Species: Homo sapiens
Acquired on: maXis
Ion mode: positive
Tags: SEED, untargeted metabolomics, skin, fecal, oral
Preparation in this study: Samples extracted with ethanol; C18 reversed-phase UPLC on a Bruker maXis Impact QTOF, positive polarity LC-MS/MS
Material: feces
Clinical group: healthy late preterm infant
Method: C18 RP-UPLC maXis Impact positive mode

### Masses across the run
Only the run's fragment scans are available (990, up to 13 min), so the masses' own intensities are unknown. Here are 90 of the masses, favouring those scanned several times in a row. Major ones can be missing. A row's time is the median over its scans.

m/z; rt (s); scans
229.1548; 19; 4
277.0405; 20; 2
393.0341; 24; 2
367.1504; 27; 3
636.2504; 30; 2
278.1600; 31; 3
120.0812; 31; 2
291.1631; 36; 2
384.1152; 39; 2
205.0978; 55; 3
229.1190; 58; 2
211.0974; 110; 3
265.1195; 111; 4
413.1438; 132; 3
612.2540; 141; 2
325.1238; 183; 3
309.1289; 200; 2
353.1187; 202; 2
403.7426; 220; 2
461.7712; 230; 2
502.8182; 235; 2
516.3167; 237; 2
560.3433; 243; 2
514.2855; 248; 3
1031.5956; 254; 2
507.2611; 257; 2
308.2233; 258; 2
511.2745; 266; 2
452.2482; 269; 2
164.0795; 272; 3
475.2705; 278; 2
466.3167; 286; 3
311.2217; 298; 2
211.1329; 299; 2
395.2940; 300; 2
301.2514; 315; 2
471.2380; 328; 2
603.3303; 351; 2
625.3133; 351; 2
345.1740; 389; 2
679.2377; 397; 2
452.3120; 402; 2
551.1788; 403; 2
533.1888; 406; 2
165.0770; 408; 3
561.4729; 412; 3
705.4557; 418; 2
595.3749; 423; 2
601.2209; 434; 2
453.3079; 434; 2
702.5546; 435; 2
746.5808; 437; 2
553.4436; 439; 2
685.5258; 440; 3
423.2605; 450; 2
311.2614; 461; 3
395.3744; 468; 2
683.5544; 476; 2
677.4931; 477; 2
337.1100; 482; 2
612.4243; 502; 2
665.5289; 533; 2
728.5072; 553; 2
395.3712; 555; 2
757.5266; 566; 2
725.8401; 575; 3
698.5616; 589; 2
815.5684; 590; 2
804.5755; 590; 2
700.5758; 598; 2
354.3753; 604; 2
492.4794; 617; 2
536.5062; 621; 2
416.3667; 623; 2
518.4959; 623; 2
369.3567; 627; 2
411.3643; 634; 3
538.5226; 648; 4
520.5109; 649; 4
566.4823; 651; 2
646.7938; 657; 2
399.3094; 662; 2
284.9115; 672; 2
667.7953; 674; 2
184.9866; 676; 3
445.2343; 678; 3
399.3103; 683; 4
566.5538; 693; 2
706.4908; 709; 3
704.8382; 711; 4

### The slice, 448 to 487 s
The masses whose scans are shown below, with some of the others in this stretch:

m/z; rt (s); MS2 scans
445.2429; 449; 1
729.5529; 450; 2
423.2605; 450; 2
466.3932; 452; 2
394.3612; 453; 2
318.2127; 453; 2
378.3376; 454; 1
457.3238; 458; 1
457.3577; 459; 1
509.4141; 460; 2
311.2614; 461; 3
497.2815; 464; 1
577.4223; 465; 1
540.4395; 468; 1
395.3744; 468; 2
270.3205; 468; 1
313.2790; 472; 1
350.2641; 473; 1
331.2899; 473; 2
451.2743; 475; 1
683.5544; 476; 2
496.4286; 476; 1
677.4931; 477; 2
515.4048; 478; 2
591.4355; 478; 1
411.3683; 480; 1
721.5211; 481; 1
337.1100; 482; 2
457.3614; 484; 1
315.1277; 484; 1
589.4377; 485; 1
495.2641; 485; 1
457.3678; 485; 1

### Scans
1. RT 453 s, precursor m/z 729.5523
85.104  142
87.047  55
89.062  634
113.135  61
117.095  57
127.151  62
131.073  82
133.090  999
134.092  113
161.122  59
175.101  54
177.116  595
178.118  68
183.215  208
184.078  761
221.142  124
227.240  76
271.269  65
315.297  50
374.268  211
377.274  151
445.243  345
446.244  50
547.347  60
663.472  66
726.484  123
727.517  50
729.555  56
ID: By mass alone: 113.135 C8H17+, 89.062 C4H9O2+.

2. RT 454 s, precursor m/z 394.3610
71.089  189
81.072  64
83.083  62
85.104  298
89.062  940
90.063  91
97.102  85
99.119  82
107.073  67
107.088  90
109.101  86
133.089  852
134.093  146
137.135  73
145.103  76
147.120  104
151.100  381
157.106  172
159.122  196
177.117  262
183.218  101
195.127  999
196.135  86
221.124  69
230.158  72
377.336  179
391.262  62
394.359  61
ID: Losses from the precursor: NH3 to 377.336. By mass alone: 99.119 C7H15+, 97.102 C7H13+, 81.072 C6H9+.

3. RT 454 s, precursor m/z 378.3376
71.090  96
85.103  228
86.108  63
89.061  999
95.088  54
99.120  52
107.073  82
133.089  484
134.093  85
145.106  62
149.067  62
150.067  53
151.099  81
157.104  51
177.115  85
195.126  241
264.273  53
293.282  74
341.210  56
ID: By mass alone: 95.088 C7H11+, 89.061 C4H9O2+, 85.103 C6H13+.

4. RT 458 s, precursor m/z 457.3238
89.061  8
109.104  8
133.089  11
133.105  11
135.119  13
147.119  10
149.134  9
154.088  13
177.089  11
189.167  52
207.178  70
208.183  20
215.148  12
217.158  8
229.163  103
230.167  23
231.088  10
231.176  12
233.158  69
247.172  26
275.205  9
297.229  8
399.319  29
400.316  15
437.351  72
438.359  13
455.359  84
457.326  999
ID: Possibly a dimer of the ion at 229.163. By mass alone: 149.134 C11H17+, 135.119 C10H15+, 89.061 C4H9O2+.

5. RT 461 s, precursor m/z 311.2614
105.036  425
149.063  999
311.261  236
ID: Tentative composition C19H35O3+. Another ion of the same compound would help confirm this. Some main peaks are unassigned, so the spectrum may be mixed.

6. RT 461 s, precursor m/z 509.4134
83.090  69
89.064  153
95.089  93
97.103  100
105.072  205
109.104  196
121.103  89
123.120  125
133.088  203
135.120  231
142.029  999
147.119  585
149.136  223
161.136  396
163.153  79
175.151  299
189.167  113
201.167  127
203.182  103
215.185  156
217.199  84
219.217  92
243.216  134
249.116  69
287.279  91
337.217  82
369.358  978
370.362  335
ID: By mass alone: 121.103 C9H13+, 97.103 C7H13+.

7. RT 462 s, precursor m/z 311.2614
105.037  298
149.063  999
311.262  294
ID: Tentative composition C19H35O3+. Another ion of the same compound would help confirm this. Some main peaks are unassigned, so the spectrum may be mixed.

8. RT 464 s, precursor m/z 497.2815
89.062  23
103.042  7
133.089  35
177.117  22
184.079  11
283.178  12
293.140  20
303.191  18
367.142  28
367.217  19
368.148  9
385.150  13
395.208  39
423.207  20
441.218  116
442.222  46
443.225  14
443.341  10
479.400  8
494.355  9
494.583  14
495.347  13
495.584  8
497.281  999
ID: Losses from the precursor: C4H8 to 441.218. By mass alone: 89.062 C4H9O2+.

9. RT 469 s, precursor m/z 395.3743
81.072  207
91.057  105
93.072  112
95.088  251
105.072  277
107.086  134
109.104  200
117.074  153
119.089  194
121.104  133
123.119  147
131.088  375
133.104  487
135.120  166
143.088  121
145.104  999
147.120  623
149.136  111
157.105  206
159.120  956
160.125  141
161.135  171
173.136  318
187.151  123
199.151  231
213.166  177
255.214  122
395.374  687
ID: By mass alone: 123.119 C9H15+, 95.088 C7H11+, 93.072 C7H9+.

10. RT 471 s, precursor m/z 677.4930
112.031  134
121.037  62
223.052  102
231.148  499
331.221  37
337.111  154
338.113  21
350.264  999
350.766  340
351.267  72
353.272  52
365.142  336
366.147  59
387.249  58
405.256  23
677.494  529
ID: Tentative composition C38H70NaO8+. Another ion of the same compound would help confirm this.

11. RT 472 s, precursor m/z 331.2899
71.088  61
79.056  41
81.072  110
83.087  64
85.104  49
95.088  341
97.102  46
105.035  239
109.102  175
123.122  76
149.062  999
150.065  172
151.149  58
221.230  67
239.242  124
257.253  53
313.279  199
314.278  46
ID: Losses from the precursor: H2O to 313.279. By mass alone: 109.102 C8H13+, 83.087 C6H11+.

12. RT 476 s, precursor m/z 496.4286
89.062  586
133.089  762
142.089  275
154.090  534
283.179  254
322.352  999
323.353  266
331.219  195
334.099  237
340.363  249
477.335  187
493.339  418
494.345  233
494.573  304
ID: Tentative composition C26H58NO7+. A better scan would help confirm this.

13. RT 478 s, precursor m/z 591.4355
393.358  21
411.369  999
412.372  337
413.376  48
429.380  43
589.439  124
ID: Losses from the precursor: C6H12O6 to 411.369. Formula candidates: C29H59N4O8+ 0.09.

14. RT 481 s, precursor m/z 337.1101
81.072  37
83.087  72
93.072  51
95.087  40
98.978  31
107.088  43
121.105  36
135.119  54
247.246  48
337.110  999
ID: Tentative composition C18H18NaO5+. Another ion of the same compound would help confirm this.

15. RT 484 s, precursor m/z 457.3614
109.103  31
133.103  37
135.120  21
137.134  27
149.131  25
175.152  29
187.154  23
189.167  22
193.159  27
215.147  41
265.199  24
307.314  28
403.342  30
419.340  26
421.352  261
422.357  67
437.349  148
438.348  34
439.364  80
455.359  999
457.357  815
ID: Tentative composition C30H47O3+. The selected precursor is its M+2 isotope peak. Confidence 0.63.

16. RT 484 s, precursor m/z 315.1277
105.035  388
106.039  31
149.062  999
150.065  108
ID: Tentative composition C18H19O5+. Some main peaks are unassigned, so the spectrum may be mixed.

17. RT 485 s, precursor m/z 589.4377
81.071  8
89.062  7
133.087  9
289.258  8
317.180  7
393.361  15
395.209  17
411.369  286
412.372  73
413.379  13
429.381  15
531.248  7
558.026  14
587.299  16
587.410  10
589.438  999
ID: Tentative composition C30H62NaO9+. Another ion of the same compound would help confirm this.

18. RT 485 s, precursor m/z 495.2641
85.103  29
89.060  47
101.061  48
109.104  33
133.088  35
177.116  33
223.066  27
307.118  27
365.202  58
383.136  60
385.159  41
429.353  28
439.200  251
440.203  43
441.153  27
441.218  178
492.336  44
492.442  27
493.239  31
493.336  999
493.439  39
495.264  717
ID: Tentative composition C30H40O4P+. A better scan would help confirm this.

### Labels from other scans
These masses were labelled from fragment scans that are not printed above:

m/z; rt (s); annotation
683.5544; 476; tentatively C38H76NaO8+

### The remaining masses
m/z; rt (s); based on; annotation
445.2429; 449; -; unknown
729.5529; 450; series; probably an ethoxylated polymer, one of a series 44.026 Da apart in neutral mass
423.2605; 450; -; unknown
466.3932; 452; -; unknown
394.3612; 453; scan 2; unknown
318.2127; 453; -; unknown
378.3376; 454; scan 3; unknown
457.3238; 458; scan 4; unknown
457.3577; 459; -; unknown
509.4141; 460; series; probably an ethoxylated polymer, one of a series 44.026 Da apart in neutral mass
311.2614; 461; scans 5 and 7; tentatively C19H35O3+ (the spectrum may be mixed)
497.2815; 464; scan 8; unknown
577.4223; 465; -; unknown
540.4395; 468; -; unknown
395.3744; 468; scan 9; unknown
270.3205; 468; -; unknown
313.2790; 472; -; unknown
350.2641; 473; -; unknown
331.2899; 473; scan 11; unknown
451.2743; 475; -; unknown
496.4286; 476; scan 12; tentatively C26H58NO7+
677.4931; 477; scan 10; tentatively C38H70NaO8+
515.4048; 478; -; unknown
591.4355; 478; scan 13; unknown
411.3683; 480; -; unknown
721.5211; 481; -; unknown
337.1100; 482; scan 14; tentatively C18H18NaO5+
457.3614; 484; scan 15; perhaps an isotope peak of C30H47O3+
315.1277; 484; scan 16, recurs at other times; tentatively C18H19O5+ (the spectrum may be mixed) (perhaps background, or a peak's tail)
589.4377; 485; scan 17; tentatively C30H62NaO9+
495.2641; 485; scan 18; tentatively C30H40O4P+
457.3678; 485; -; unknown